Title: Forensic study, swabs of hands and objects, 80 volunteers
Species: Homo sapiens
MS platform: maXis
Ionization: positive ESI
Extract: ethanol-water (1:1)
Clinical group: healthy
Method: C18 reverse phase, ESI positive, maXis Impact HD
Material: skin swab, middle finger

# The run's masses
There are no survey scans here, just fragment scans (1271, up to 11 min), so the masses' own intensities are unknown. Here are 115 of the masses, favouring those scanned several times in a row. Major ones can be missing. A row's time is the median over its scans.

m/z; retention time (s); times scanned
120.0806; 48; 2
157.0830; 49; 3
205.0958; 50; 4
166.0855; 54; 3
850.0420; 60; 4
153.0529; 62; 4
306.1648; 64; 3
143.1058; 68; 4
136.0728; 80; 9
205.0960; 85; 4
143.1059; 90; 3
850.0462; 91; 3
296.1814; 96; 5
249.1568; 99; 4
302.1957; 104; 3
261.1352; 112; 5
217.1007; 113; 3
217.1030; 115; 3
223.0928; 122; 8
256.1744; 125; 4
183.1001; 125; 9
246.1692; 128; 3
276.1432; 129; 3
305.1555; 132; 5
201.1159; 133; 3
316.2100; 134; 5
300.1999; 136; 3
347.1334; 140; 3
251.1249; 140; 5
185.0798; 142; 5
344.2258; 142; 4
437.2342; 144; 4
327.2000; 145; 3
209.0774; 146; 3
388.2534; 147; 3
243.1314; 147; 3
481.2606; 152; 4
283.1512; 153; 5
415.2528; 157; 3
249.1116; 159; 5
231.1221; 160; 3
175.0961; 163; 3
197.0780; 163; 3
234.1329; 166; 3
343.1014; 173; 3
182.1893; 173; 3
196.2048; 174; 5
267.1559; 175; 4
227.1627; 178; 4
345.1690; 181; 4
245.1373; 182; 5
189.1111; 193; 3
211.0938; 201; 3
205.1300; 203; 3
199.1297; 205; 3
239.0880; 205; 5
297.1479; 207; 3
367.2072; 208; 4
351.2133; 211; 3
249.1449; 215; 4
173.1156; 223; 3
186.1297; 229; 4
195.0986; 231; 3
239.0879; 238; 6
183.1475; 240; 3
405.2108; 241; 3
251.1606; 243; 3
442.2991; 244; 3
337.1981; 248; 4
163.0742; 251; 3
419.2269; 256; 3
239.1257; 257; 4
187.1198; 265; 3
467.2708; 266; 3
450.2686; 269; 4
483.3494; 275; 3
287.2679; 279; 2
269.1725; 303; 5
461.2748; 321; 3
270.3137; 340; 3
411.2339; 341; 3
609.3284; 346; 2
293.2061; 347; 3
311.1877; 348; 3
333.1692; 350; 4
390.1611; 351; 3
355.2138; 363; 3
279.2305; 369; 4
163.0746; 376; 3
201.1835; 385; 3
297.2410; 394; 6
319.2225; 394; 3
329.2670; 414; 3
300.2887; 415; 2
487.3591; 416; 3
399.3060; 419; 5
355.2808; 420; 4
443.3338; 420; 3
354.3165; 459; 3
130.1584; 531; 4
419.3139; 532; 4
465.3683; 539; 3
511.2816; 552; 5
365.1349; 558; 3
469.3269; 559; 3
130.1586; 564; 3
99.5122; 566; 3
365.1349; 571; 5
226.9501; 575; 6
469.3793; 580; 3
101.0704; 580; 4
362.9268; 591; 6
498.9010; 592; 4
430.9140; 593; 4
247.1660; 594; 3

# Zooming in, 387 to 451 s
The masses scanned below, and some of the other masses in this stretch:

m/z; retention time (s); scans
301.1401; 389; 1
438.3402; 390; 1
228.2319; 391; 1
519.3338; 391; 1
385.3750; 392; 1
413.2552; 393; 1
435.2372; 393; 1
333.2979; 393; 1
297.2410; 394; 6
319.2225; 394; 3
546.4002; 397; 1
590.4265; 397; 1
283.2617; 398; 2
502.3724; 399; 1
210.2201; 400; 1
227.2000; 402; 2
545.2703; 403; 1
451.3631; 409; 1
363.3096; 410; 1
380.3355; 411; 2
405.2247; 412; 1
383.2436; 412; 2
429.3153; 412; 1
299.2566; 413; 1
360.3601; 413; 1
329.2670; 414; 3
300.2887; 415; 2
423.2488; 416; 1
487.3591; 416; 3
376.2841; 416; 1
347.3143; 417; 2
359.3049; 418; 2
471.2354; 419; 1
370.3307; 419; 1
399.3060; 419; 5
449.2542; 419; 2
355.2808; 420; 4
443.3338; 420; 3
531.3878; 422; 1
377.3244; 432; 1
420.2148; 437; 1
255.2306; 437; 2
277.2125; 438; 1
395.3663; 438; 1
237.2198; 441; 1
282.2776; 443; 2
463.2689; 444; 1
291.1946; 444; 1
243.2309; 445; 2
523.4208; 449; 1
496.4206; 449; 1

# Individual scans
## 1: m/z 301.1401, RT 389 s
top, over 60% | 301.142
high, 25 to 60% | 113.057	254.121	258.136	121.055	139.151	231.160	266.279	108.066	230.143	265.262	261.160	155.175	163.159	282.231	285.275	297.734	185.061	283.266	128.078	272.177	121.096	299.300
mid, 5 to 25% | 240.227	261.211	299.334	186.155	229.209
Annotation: Tentative composition C16H22NaO4+. Another ion of the same compound would help confirm this. Some main peaks are unassigned, so the spectrum may be mixed.

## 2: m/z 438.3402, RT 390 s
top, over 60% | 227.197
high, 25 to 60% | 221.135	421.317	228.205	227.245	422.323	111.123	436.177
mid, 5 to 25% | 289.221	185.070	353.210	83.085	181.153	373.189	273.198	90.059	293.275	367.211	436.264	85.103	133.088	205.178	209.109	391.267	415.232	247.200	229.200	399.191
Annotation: Tentative composition C22H48NO7+. This spectrum alone may not be enough to confirm it. Some main peaks are unassigned, so the spectrum may be mixed.

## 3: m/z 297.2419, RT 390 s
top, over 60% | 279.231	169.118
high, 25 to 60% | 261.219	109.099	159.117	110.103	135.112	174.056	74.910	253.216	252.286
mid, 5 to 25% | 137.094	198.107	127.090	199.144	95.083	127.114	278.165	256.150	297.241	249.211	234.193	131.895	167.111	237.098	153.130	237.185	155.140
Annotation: The ion is C18H33O3+. Some main peaks are unassigned, so the spectrum may be mixed.

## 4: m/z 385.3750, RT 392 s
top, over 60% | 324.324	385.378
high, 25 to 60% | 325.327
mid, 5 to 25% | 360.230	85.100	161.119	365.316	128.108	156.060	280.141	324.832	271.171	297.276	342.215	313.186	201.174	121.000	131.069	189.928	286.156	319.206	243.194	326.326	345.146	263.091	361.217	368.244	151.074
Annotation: Tentative composition C23H49N2O2+. This scan alone may not settle the call. Some main peaks are unassigned, so the spectrum may be mixed.

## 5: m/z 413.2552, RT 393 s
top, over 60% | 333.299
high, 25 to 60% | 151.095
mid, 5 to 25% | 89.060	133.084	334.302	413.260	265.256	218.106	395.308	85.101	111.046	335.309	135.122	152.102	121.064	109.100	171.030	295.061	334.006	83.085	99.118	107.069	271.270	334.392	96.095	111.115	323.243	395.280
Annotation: [M+H]+ of C19H40O7S; probably 2-[2-(2-tridecoxyethoxy)ethoxy]ethyl hydrogen sulfate, CCCCCCCCCCCCCOCCOCCOCCOS(=O)(=O)O or a near isomer.
Annotated peaks: 83.085 C6H11+ | 85.101 C6H13+ | 89.060 C4H9O2+ | 99.118 C7H15+ | 107.069 C4H11O3+ | 109.100 C8H13+ | 121.064 C8H9O+ | 323.243 C16H35O6+ loss of C3H6OS | 333.299 C19H41O4+ loss of SO3 | 413.260 precursor

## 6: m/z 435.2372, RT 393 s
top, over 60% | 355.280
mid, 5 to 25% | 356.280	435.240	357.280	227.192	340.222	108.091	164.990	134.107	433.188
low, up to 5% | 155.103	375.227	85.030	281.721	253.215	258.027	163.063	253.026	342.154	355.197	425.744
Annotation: Elutes with scan 5, and the two masses fit one molecule, C19H40O7S, as [M+H]+ there and [M+Na]+ here. That would make the ion C19H40NaO7S+.
Annotated peaks: 155.103 C7H16NaO2+ | 253.215 C16H29O2+ | 355.280 C19H40NaO4+ loss of SO3 | 435.240 precursor
Ranked candidates for C19H40O7S [M+Na]+: 2-[2-(2-tridecoxyethoxy)ethoxy]ethyl hydrogen sulfate, CCCCCCCCCCCCCOCCOCCOCCOS(=O)(=O)O 38% | none of these 62%

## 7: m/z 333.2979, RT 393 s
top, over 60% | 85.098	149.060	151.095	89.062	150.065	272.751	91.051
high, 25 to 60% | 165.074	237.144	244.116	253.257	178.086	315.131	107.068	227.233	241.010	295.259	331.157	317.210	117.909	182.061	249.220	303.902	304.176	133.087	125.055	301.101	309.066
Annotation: Tentative composition C19H41O4+. Some main peaks are unassigned, so the spectrum may be mixed.

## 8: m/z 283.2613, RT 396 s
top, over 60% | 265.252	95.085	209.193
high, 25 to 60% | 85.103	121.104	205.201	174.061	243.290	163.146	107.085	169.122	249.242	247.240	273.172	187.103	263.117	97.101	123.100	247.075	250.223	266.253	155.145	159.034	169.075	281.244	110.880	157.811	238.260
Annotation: The ion is C18H35O2+. Some main peaks are unassigned, so the spectrum may be mixed.

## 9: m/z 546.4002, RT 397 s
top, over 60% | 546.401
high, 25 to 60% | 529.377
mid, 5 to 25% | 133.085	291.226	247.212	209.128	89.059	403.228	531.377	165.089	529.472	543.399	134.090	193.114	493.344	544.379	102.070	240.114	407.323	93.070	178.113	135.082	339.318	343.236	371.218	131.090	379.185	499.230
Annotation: Small ions: 93.070 C7H9+, 89.059 C4H9O2+. No formula scored well. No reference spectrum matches.

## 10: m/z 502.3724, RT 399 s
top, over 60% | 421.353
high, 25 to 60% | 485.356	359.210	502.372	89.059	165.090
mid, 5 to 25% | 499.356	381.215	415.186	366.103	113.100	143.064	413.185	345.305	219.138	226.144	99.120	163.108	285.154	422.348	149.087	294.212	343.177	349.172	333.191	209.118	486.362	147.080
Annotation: Tentative composition C27H52NO7+.

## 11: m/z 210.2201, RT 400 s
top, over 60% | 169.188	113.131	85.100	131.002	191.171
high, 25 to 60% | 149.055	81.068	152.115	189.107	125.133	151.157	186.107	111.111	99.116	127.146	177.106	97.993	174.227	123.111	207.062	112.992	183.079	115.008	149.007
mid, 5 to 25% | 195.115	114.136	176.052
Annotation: Tentative composition C14H28N+. This scan alone may not settle the call. Some main peaks are unassigned, so the spectrum may be mixed.

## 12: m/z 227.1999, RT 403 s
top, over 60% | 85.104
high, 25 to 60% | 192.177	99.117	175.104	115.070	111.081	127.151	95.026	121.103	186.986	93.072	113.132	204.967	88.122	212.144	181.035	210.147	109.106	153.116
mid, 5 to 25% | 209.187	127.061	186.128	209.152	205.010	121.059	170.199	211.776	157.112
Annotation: Tentative composition C14H27O2+. Some main peaks are unassigned, so the spectrum may be mixed.

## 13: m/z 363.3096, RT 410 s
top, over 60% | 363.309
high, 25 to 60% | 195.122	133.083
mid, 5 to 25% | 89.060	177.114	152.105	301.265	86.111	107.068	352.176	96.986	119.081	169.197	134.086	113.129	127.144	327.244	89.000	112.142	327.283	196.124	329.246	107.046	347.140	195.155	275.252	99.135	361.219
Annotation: [M+H]+ of C20H42O5; probably 3,6,9,12-Tetraoxatetracosan-1-ol, CCCCCCCCCCCCOCCOCCOCCOCCO or a near isomer.

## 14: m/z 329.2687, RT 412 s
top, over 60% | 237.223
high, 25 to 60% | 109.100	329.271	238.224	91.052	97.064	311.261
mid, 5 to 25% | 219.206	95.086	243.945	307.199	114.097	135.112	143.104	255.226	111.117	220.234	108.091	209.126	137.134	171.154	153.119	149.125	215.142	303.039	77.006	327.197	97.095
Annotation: Tentative composition C19H37O4+. Some main peaks are unassigned, so the spectrum may be mixed.

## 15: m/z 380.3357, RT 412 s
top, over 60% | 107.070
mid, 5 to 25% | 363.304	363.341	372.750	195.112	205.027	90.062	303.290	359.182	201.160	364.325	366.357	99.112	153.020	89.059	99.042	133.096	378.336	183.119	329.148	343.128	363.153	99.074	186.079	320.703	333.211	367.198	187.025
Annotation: Appears at about the same time as scan 13, and together they fit one molecule, C20H42O5, as [M+H]+ there and [M+NH4]+ here. So this ion is probably C20H46NO5+.

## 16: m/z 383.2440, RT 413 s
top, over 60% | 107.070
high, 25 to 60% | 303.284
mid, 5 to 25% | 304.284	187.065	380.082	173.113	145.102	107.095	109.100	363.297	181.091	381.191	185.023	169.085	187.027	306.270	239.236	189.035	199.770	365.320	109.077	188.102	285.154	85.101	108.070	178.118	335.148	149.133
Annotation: Tentative composition C18H39O6S+. This scan alone may not settle the call. Some main peaks are unassigned, so the spectrum may be mixed.

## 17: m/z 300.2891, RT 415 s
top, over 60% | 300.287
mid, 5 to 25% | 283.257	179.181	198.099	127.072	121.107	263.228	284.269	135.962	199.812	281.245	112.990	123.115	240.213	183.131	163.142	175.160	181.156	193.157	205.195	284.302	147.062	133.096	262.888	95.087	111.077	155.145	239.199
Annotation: The ion is C18H38NO2+.

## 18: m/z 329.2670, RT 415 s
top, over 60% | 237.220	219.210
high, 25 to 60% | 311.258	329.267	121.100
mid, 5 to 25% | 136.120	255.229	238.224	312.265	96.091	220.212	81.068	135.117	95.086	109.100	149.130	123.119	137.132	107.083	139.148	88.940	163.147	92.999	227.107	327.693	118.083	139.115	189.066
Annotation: Likely the lipid MG 16:1 (C19H36O4, [M+H]+).
Annotated peaks: 109.100 C8H13+ | 121.100 C9H13+ | 135.117 C10H15+ | 137.132 C10H17+ | 139.148 C10H19+ | 163.147 C12H19+ | 219.210 C16H27+ | 237.220 C16H29O+ loss of C3H8O3 | 311.258 C19H35O3+ loss of H2O | 329.267 precursor

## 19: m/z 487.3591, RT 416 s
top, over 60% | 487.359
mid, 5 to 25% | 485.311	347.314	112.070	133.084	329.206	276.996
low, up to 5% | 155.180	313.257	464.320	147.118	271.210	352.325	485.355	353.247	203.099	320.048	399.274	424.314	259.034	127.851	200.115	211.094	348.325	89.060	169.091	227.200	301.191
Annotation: Tentative composition C25H52NaO7+. Another ion of the same compound would help confirm this.

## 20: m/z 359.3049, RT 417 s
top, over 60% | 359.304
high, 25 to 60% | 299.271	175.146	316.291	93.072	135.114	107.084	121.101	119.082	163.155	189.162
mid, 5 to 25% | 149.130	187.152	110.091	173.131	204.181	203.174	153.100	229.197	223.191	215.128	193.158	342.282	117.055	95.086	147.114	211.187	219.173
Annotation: Tentative composition C23H39N2O+. Some main peaks are unassigned, so the spectrum may be mixed.

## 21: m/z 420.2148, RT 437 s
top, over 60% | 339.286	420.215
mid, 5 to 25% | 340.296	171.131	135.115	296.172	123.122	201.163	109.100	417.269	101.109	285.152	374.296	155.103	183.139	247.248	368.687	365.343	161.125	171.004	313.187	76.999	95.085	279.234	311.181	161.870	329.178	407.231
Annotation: Tentative composition C24H31NNaO4+. Another ion of the same compound would help confirm this. Some main peaks are unassigned, so the spectrum may be mixed.

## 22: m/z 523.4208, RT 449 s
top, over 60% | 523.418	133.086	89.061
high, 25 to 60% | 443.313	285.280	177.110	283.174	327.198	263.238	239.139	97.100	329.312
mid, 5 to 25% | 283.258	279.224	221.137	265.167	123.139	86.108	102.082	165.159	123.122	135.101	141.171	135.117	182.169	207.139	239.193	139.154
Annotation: Small ions: 135.117 C10H15+, 135.101 C6H15O3+, 97.100 C7H13+. No formula scored well. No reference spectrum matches.

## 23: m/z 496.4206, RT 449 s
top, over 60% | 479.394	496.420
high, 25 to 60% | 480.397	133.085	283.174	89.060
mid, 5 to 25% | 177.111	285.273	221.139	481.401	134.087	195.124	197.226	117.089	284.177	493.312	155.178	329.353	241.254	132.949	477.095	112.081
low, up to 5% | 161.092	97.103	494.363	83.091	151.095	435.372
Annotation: [M+NH4]+ of C26H54O7; a weak lead is 3,6,9,12,15,18-Hexaoxadotriacontan-1-ol, CCCCCCCCCCCCCCOCCOCCOCCOCCOCCOCCO or something close to it. Likely class: Organooxygen compounds.
Annotated peaks: 151.095 C6H15O4+ | 155.178 C11H23+ | 195.124 C8H19O5+ | 197.226 C14H29+ | 283.174 C12H27O7+ | 479.394 C26H55O7+ loss of NH3 | 496.420 precursor

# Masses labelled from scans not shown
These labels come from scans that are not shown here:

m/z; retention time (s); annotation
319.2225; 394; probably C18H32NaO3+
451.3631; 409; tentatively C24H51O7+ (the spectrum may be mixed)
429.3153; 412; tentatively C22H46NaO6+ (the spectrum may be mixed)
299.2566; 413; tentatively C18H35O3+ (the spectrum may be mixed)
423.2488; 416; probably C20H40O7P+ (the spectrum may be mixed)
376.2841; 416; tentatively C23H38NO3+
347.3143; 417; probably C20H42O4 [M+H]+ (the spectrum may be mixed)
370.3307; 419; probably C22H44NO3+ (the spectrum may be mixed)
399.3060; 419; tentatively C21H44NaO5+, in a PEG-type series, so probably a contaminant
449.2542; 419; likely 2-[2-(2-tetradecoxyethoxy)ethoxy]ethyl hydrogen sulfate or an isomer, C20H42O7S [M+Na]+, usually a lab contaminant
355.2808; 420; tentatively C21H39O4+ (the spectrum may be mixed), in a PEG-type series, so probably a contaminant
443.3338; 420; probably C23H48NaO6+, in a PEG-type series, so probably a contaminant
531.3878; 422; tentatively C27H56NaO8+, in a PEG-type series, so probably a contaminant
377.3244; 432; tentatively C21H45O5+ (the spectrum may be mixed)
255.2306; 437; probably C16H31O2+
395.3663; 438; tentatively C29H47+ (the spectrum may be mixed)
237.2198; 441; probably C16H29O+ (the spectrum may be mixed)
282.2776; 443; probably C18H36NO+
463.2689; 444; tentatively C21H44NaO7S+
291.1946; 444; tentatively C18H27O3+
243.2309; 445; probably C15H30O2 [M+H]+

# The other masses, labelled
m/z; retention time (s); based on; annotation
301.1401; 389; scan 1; tentatively C16H22NaO4+ (the spectrum may be mixed)
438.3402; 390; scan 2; tentatively C22H48NO7+ (the spectrum may be mixed)
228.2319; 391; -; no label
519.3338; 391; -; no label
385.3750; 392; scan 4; tentatively C23H49N2O2+ (the spectrum may be mixed)
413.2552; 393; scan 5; likely 2-[2-(2-tridecoxyethoxy)ethoxy]ethyl hydrogen sulfate or an isomer, C19H40O7S [M+H]+, usually a lab contaminant
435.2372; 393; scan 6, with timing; probably [M+Na]+ of the molecule that gives 413.2552 (C19H40O7S), usually a lab contaminant
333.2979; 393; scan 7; tentatively C19H41O4+ (the spectrum may be mixed)
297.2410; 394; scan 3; probably C18H33O3+ (the spectrum may be mixed)
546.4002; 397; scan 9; no label
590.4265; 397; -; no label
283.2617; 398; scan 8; probably C18H35O2+ (the spectrum may be mixed)
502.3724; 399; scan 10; tentatively C27H52NO7+
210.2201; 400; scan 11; tentatively C14H28N+ (the spectrum may be mixed)
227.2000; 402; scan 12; tentatively C14H27O2+ (the spectrum may be mixed)
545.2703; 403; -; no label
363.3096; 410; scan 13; likely 3,6,9,12-Tetraoxatetracosan-1-ol or an isomer, C20H42O5 [M+H]+, usually a lab contaminant
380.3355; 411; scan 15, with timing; probably [M+NH4]+ of the molecule that gives 363.3096 (likely 3,6,9,12-Tetraoxatetracosan-1-ol or an isomer), usually a lab contaminant
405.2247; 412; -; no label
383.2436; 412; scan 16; tentatively C18H39O6S+ (the spectrum may be mixed)
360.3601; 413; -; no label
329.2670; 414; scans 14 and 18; likely MG 16:1, C19H36O4 [M+H]+
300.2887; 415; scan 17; probably C18H38NO2+
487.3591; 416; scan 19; tentatively C25H52NaO7+, in a PEG-type series, so probably a contaminant
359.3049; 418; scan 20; tentatively C23H39N2O+ (the spectrum may be mixed)
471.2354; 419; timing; probably [M+2Na-H]+ of the molecule that gives 449.2542 (C20H42O7S), usually a lab contaminant
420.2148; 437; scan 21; tentatively C24H31NNaO4+ (the spectrum may be mixed)
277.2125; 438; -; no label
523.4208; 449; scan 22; no label
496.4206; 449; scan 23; tentatively 3,6,9,12,15,18-Hexaoxadotriacontan-1-ol or an isomer, C26H54O7 [M+NH4]+, usually a lab contaminant

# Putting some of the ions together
- At 393 s, 2 masses probably come from one molecule, likely 2-[2-(2-tridecoxyethoxy)ethoxy]ethyl hydrogen sulfate or an isomer (C19H40O7S), usually a lab contaminant: 413.2552 [M+H]+ and 435.2372 [M+Na]+.
- At 410 s, 2 masses probably come from one molecule, likely 3,6,9,12-Tetraoxatetracosan-1-ol or an isomer (C20H42O5), usually a lab contaminant: 363.3096 [M+H]+ and 380.3355 [M+NH4]+.
- At 419 s, 2 masses probably come from one molecule, likely 2-[2-(2-tetradecoxyethoxy)ethoxy]ethyl hydrogen sulfate or an isomer (C20H42O7S), usually a lab contaminant: 449.2542 [M+Na]+ and 471.2354 [M+2Na-H]+.